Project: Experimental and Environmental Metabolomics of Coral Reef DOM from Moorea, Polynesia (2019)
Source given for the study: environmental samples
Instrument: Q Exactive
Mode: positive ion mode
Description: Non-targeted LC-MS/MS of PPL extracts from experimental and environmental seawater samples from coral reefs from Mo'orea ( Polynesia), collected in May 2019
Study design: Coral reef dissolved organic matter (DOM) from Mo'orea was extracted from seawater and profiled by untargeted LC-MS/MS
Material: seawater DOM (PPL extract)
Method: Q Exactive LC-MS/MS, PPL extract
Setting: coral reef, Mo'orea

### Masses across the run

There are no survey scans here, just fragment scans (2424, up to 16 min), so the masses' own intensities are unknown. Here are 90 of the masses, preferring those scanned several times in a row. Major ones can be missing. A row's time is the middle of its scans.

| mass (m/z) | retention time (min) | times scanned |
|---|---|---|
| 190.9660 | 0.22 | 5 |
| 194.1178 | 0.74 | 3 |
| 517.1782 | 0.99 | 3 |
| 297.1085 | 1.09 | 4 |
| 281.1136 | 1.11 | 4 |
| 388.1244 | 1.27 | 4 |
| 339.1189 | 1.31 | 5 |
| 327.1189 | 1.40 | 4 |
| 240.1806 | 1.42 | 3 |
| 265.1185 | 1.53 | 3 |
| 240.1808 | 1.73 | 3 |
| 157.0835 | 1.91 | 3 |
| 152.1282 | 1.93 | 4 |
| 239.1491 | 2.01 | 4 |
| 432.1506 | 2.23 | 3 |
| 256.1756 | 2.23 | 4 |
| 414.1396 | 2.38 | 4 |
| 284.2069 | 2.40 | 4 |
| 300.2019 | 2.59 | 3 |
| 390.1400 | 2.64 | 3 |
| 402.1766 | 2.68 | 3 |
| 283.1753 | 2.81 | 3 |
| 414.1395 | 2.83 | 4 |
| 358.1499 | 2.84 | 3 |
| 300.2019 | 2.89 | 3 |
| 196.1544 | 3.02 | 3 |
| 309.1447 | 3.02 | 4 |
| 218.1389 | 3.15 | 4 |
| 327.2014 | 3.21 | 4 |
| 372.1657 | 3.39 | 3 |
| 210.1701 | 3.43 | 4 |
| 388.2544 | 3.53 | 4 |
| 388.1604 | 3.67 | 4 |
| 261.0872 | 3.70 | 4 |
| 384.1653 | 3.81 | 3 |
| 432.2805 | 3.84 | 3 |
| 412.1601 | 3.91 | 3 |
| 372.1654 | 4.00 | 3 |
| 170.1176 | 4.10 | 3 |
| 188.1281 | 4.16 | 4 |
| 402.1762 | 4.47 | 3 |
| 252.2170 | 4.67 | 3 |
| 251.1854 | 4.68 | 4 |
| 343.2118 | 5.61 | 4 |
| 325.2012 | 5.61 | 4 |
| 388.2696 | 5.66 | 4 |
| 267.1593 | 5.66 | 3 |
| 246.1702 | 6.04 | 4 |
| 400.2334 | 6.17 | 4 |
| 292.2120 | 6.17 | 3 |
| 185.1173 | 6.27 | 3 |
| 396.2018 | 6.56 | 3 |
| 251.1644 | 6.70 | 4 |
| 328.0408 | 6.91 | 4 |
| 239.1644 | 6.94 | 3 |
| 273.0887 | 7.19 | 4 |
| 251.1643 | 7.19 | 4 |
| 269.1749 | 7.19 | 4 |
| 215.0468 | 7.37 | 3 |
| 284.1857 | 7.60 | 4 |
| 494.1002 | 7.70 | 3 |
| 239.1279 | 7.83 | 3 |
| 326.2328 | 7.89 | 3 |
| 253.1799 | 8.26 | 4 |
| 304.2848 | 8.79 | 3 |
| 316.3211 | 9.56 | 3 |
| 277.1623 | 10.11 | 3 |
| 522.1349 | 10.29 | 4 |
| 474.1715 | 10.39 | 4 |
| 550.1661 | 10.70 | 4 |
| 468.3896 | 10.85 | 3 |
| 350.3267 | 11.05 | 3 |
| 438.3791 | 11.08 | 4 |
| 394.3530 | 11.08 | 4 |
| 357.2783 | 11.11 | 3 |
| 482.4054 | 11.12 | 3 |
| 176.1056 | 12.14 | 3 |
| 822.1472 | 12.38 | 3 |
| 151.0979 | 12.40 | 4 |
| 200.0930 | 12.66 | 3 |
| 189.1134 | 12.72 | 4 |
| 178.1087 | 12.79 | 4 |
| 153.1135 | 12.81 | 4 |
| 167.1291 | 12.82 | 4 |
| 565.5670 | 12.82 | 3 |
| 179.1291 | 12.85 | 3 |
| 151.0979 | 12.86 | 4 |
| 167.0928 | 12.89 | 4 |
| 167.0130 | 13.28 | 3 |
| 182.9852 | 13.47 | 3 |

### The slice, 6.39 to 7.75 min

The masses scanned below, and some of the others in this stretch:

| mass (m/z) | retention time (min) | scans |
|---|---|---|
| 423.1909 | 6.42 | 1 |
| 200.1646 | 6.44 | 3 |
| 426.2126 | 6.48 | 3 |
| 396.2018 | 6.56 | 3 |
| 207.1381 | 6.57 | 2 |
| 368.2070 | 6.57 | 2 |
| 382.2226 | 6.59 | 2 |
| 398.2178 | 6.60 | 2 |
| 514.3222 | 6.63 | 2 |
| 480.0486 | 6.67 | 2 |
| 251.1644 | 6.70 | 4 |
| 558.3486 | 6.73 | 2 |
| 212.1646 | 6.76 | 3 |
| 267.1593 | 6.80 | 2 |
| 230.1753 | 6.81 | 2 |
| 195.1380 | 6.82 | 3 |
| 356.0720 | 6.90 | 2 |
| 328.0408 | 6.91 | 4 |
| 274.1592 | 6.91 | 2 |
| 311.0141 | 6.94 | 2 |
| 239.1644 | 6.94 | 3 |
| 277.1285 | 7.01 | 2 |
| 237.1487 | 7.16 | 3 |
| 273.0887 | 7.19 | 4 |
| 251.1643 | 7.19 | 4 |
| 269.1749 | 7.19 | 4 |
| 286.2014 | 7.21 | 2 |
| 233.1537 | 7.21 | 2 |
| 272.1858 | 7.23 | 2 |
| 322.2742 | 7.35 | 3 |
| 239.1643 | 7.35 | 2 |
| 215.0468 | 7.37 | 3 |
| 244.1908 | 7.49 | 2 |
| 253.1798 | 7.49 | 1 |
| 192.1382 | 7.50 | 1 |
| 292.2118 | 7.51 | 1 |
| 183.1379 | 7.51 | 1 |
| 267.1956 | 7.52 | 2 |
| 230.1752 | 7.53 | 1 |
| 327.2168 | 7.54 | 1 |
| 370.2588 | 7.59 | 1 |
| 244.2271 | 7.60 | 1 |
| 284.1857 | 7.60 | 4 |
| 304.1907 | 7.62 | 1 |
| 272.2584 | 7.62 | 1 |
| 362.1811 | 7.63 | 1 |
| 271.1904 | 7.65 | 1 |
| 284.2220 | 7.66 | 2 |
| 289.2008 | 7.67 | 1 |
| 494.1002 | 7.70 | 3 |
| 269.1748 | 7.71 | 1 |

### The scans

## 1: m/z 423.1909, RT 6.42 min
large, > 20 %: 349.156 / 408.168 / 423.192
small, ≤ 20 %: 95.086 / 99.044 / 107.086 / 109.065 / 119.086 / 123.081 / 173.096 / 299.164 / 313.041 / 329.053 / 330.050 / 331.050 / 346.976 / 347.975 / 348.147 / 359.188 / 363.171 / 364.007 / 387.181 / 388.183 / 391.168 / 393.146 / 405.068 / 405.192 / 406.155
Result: By mass alone: 123.081 C8H11O+, 119.086 C9H11+, 109.065 C7H9O+, 107.086 C8H11+, 99.044 C5H7O2+, 95.086 C7H11+.

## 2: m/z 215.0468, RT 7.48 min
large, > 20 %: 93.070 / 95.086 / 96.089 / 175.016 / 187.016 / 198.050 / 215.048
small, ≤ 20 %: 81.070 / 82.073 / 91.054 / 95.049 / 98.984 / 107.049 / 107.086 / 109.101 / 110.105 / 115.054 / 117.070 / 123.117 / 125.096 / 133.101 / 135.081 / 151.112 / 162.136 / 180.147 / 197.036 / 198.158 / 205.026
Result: Ion C9H12O4P+, likely [M+H]+ of C9H11O4P; structure open. Confidence 0.92.
Peaks: 81.070: C6H9+; 91.054: C7H7+; 93.070: C7H9+; 95.049: C6H7O+; 95.086: C7H11+; 98.984: H4O4P+; 107.049: C7H7O+; 107.086: C8H11+; 115.054: C9H7+; 117.070: C9H9+ loss of H3PO4; 135.081: C9H11O+ loss of HPO3; 175.016: C6H8O4P+ loss of C3H4; 187.016: C7H8O4P+ loss of C2H4; 197.036: C9H10O3P+ loss of H2O; 215.048: C9H12O4P+ (precursor)

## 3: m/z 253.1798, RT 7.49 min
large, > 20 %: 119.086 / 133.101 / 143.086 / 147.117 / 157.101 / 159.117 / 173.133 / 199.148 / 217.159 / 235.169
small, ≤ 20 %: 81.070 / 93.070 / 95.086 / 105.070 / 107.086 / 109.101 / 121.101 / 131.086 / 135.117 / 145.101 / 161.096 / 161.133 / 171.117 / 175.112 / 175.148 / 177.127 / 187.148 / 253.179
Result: Ion C15H25O3+, likely [M+H]+ of C15H24O3; structure open. Confidence 0.84.
Peaks: 81.070: C6H9+; 93.070: C7H9+; 95.086: C7H11+; 105.070: C8H9+; 107.086: C8H11+; 109.101: C8H13+; 119.086: C9H11+; 121.101: C9H13+; 131.086: C10H11+; 133.101: C10H13+; 135.117: C10H15+; 147.117: C11H15+; 157.101: C12H13+; 159.117: C12H15+; 161.133: C12H17+ loss of C3H8O3; 171.117: C13H15+; 173.133: C13H17+; 175.112: C12H15O+; 175.148: C13H19+ loss of C2H6O3; 177.127: C12H17O+ loss of C3H8O2; 187.148: C14H19+; 199.148: C15H19+ loss of 3 H2O; 217.159: C15H21O+ loss of 2 H2O; 235.169: C15H23O2+ loss of H2O; 253.179: C15H25O3+ (precursor)

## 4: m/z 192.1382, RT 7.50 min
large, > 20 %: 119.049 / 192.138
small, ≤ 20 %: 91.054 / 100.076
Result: DEET, CCN(CC)C(=O)c1cccc(C)c1; C12H17NO, [M+H]+. No standard was run. Confidence 0.94. Class: Benzene and substituted derivatives.
Peaks: 100.076: C5H10NO+ from *C(=O)N(CC)CC; 119.049: C8H7O+ from *C(=O)c1cccc(C)c1; 192.138: C12H18NO+ (precursor)
Structure candidates for C12H17NO [M+H]+, most likely first: DEET, CCN(CC)C(=O)c1cccc(C)c1, p=0.94; something else, p=0.06

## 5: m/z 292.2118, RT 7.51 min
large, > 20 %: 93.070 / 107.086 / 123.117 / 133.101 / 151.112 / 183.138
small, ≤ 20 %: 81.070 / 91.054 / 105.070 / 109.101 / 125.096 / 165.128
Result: Ion formula C14H30NO5+; adduct and structure open. Confidence 0.96.
Peaks: 81.070: C6H9+; 93.070: C7H9+; 107.086: C8H11+; 109.101: C8H13+; 123.117: C9H15+; 125.096: C8H13O+; 133.101: C10H13+; 151.112: C10H15O+; 165.128: C11H17O+; 183.138: C11H19O2+

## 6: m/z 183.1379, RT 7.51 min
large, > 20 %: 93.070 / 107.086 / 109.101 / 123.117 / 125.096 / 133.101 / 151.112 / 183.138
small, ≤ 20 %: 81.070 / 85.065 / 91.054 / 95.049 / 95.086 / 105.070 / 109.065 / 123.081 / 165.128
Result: Ion formula C11H19O2+; adduct and structure open. Confidence 1.00.
Peaks: 81.070: C6H9+; 91.054: C7H7+; 93.070: C7H9+ loss of C4H10O2; 95.049: C6H7O+ loss of C5H12O; 95.086: C7H11+ loss of C4H8O2; 105.070: C8H9+; 107.086: C8H11+ loss of C3H8O2; 109.065: C7H9O+ loss of C4H10O; 109.101: C8H13+ loss of C3H6O2; 123.117: C9H15+ loss of C2H4O2; 125.096: C8H13O+ loss of C3H6O; 133.101: C10H13+; 151.112: C10H15O+ loss of CH4O; 183.138: C11H19O2+ (precursor)

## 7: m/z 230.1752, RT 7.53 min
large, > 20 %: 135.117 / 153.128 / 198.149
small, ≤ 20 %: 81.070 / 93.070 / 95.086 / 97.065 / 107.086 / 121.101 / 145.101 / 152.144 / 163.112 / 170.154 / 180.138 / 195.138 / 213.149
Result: Ion C12H24NO3+, likely [M+H]+ of C12H23NO3; structure open. Confidence 1.00. Class: Fatty Acyls.
Peaks: 81.070: C6H9+; 93.070: C7H9+; 97.065: C6H9O+; 107.086: C8H11+; 135.117: C10H15+; 152.144: C10H18N+ loss of C2H6O3; 153.128: C10H17O+ loss of C2H7NO2; 163.112: C11H15O+; 170.154: C10H20NO+ loss of C2H4O2; 180.138: C11H18NO+; 195.138: C12H19O2+ loss of H2O + NH3; 198.149: C11H20NO2+ loss of CH4O

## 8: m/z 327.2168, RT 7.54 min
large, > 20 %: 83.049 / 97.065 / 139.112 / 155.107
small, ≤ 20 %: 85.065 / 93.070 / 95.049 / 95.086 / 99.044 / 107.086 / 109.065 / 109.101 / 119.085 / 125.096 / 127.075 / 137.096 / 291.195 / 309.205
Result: Ion formula C18H31O5+; adduct and structure open. Confidence 0.93.
Peaks: 83.049: C5H7O+; 85.065: C5H9O+; 93.070: C7H9+; 95.049: C6H7O+; 95.086: C7H11+; 97.065: C6H9O+; 99.044: C5H7O2+; 107.086: C8H11+; 109.065: C7H9O+; 109.101: C8H13+; 125.096: C8H13O+; 127.075: C7H11O2+; 137.096: C9H13O+; 139.112: C9H15O+; 155.107: C9H15O2+; 291.195: C18H27O3+ loss of 2 H2O

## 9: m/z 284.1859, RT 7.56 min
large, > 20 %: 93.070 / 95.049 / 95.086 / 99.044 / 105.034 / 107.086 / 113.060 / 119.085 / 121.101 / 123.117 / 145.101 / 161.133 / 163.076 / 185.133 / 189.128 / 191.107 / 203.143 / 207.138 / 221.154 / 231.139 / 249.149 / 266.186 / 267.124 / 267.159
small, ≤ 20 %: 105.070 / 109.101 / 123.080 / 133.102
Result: Ion C15H26NO4+, likely [M+NH4]+ of C15H22O4; structure open. Confidence 0.97.
Peaks: 93.070: C7H9+; 95.049: C6H7O+; 95.086: C7H11+; 99.044: C5H7O2+; 105.034: C7H5O+; 105.070: C8H9+; 107.086: C8H11+; 109.101: C8H13+; 113.060: C6H9O2+; 119.085: C9H11+; 121.101: C9H13+; 123.080: C8H11O+; 123.117: C9H15+; 133.102: C10H13+; 145.101: C11H13+; 161.133: C12H17+; 185.133: C14H17+; 189.128: C13H17O+; 191.107: C12H15O2+; 203.143: C14H19O+; 207.138: C13H19O2+ loss of C2H7NO2; 221.154: C14H21O2+ loss of CH5NO2; 231.139: C15H19O2+ loss of 2 H2O + NH3; 249.149: C15H21O3+ loss of H2O + NH3; 267.159: C15H23O4+ loss of NH3

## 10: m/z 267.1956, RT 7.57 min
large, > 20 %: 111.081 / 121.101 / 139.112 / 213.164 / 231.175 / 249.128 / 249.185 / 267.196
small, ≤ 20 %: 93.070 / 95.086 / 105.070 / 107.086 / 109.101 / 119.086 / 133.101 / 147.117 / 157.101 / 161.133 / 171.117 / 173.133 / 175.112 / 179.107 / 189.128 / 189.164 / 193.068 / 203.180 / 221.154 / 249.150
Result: Ion formula C16H27O3+; adduct and structure open. Confidence 1.00.
Peaks: 93.070: C7H9+; 95.086: C7H11+; 105.070: C8H9+; 107.086: C8H11+; 109.101: C8H13+; 111.081: C7H11O+; 119.086: C9H11+; 121.101: C9H13+; 133.101: C10H13+; 139.112: C9H15O+; 147.117: C11H15+; 161.133: C12H17+; 171.117: C13H15+; 173.133: C13H17+; 179.107: C11H15O2+ loss of C5H12O; 189.128: C13H17O+; 189.164: C14H21+ loss of C2H6O3; 203.180: C15H23+ loss of CH2O2 + H2O; 213.164: C16H21+ loss of 3 H2O; 221.154: C14H21O2+ loss of C2H6O; 231.175: C16H23O+ loss of 2 H2O; 249.185: C16H25O2+ loss of H2O; 267.196: C16H27O3+ (precursor)

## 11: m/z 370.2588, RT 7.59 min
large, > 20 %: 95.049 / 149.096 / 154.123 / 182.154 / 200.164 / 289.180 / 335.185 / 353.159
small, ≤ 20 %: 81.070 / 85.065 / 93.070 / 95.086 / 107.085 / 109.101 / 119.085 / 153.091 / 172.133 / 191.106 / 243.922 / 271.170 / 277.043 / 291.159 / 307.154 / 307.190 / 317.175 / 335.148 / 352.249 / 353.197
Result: Ion formula C20H36NO5+; adduct and structure open. Confidence 1.00.
Peaks: 81.070: C6H9+; 85.065: C5H9O+; 93.070: C7H9+; 95.049: C6H7O+; 95.086: C7H11+; 107.085: C8H11+; 109.101: C8H13+; 119.085: C9H11+; 149.096: C10H13O+; 153.091: C9H13O2+; 154.123: C9H16NO+; 172.133: C9H18NO2+; 182.154: C11H20NO+; 191.106: C12H15O2+; 200.164: C11H22NO2+; 271.170: C18H23O2+; 289.180: C18H25O3+; 307.190: C18H27O4+; 352.249: C20H34NO4+ loss of H2O

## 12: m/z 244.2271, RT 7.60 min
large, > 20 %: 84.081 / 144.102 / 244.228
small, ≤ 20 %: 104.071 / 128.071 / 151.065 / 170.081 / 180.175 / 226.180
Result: Ion formula C14H30NO2+; adduct and structure open. Confidence 0.99.
Peaks: 84.081: C5H10N+; 104.071: C4H10NO2+; 144.102: C7H14NO2+; 180.175: C12H22N+; 244.228: C14H30NO2+ (precursor)

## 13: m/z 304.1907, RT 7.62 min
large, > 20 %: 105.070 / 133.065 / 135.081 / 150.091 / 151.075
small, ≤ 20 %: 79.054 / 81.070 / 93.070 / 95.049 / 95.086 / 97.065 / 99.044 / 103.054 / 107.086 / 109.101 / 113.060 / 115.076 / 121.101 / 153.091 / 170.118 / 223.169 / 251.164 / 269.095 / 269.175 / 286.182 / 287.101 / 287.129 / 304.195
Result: Ion formula C18H26NO3+; adduct and structure open. Confidence 1.00.
Peaks: 79.054: C6H7+; 81.070: C6H9+; 93.070: C7H9+; 95.049: C6H7O+; 95.086: C7H11+; 97.065: C6H9O+; 99.044: C5H7O2+; 103.054: C8H7+; 105.070: C8H9+; 107.086: C8H11+; 109.101: C8H13+; 113.060: C6H9O2+; 121.101: C9H13+; 133.065: C9H9O+; 135.081: C9H11O+; 150.091: C9H12NO+; 151.075: C9H11O2+; 153.091: C9H13O2+; 170.118: C9H16NO2+; 223.169: C14H23O2+ loss of C4H3NO; 251.164: C15H23O3+ loss of C3H3N

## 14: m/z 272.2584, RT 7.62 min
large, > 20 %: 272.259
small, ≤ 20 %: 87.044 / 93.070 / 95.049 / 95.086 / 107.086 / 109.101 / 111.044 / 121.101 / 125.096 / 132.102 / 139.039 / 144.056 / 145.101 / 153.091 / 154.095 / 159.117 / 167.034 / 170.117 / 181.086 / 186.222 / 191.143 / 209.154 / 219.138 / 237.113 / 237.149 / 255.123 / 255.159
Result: Ion formula C16H34NO2+; adduct and structure open. Confidence 0.98.
Peaks: 87.044: C4H7O2+; 93.070: C7H9+; 95.049: C6H7O+; 95.086: C7H11+; 107.086: C8H11+; 109.101: C8H13+; 121.101: C9H13+; 125.096: C8H13O+; 132.102: C6H14NO2+; 186.222: C12H28N+ loss of C4H6O2; 272.259: C16H34NO2+ (precursor)

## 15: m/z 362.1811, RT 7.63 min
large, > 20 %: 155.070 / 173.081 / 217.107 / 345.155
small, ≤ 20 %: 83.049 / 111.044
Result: Ion C16H28NO8+, likely [M+NH4]+ of C16H24O8; structure open. Confidence 0.99. Class: Carboxylic acids and derivatives.
Peaks: 111.044: C6H7O2+; 155.070: C8H11O3+; 173.081: C8H13O4+; 217.107: C10H17O5+; 345.155: C16H25O8+ loss of NH3
Structure candidates for C16H24O8 [M+NH4]+, most likely first: 1,4,11,14-tetraoxacycloicosane-5,10,15,20-tetrone, O=C1CCCCC(=O)OCCOC(=O)CCCCC(=O)OCCO1, p=0.44; 1,6,11,16-tetraoxacycloicosane-2,5,12,15-tetrone, O=C1CCC(=O)OCCCCOC(=O)CCC(=O)OCCCCO1, p=0.03; something else, p=0.53

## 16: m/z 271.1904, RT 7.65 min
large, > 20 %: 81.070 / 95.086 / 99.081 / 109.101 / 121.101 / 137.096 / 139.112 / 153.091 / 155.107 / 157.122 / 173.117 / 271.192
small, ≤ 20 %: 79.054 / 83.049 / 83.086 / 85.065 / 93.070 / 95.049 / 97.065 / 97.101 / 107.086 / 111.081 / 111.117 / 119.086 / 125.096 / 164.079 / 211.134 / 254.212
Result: Ion formula C15H27O4+; adduct and structure open. Confidence 1.00.
Peaks: 79.054: C6H7+; 81.070: C6H9+; 83.049: C5H7O+; 83.086: C6H11+; 85.065: C5H9O+; 93.070: C7H9+; 95.049: C6H7O+; 95.086: C7H11+; 97.065: C6H9O+; 97.101: C7H13+; 99.081: C6H11O+; 107.086: C8H11+; 109.101: C8H13+; 111.081: C7H11O+; 111.117: C8H15+; 119.086: C9H11+; 121.101: C9H13+; 125.096: C8H13O+; 137.096: C9H13O+; 139.112: C9H15O+; 153.091: C9H13O2+; 155.107: C9H15O2+; 157.122: C9H17O2+; 173.117: C9H17O3+ loss of C6H10O; 211.134: C12H19O3+ loss of C3H8O; 271.192: C15H27O4+ (precursor)

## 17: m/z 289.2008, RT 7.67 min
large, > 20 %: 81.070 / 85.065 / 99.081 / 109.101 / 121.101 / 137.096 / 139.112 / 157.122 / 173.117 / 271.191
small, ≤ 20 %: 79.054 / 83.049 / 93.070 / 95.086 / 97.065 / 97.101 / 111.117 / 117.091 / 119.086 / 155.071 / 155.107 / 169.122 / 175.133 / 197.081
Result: Ion formula C15H29O5+; adduct and structure open. Confidence 0.98.
Peaks: 79.054: C6H7+; 81.070: C6H9+; 85.065: C5H9O+; 93.070: C7H9+; 95.086: C7H11+; 97.065: C6H9O+; 97.101: C7H13+; 99.081: C6H11O+; 109.101: C8H13+; 111.117: C8H15+; 117.091: C6H13O2+; 119.086: C9H11+; 121.101: C9H13+; 137.096: C9H13O+; 139.112: C9H15O+; 155.107: C9H15O2+; 157.122: C9H17O2+; 169.122: C10H17O2+; 173.117: C9H17O3+; 175.133: C9H19O3+; 271.191: C15H27O4+ loss of H2O

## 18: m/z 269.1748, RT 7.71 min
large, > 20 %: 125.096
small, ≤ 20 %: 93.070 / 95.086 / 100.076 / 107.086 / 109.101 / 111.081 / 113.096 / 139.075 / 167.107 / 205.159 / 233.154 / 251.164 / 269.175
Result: Ion C15H25O4+, likely [M+H]+ of C15H24O4; structure open. Confidence 0.86.
Peaks: 93.070: C7H9+; 107.086: C8H11+; 111.081: C7H11O+; 113.096: C7H13O+; 125.096: C8H13O+; 139.075: C8H11O2+; 233.154: C15H21O2+ loss of 2 H2O; 251.164: C15H23O3+ loss of H2O; 269.175: C15H25O4+ (precursor)

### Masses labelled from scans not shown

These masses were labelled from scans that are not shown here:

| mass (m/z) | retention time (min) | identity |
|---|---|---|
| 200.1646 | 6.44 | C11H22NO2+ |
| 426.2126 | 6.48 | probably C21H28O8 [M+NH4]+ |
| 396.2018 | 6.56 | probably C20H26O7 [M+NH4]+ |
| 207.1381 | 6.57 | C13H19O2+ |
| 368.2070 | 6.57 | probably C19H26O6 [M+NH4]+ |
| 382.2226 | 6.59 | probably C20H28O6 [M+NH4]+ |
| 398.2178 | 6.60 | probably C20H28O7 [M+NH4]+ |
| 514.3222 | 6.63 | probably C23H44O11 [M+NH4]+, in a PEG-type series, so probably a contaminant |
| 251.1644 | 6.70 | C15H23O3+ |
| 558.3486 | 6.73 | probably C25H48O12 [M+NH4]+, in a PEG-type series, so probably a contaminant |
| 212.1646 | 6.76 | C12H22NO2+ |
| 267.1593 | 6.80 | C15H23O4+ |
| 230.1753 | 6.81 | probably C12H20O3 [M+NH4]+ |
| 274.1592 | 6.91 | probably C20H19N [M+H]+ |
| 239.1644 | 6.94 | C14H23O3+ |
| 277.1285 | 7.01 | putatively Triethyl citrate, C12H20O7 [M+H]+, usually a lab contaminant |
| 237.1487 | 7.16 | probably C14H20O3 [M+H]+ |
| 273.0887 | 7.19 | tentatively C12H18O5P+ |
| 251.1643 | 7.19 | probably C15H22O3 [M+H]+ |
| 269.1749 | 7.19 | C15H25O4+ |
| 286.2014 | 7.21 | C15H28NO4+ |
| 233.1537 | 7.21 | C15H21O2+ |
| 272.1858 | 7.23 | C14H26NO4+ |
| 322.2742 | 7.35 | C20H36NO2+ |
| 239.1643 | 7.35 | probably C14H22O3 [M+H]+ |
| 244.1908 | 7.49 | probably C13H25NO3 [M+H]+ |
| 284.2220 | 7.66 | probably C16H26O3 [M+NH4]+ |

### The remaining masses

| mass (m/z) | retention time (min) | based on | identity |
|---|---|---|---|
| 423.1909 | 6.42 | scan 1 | no label |
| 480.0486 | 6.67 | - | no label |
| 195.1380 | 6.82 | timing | probably [M+H-H2O]+ of the molecule that gives 230.1753 (C12H20O3) |
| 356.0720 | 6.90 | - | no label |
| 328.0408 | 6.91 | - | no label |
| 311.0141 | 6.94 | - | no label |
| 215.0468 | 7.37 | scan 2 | probably C9H11O4P [M+H]+ |
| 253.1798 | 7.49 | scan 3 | probably C15H24O3 [M+H]+ |
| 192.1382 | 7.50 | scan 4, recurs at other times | DEET, C12H17NO [M+H]+ (perhaps background, or a peak's tail) |
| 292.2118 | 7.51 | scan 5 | C14H30NO5+ |
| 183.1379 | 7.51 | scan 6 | C11H19O2+ |
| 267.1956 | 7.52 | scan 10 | C16H27O3+ |
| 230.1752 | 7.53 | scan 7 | probably C12H23NO3 [M+H]+ |
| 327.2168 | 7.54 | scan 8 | C18H31O5+ |
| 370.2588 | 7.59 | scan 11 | C20H36NO5+ |
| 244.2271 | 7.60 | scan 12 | C14H30NO2+ |
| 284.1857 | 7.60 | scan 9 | probably C15H22O4 [M+NH4]+ |
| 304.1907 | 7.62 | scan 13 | C18H26NO3+ |
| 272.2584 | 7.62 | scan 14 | C16H34NO2+ |
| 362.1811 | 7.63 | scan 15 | probably C16H24O8 [M+NH4]+ |
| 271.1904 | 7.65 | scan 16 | C15H27O4+ |
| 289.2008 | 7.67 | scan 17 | C15H29O5+ |
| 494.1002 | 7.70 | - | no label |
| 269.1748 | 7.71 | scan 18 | probably C15H24O4 [M+H]+ |

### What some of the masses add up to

- At 6.81 min, 2 masses probably come from one molecule, C12H20O3: 230.1753 [M+NH4]+ and 195.1380 [M+H-H2O]+.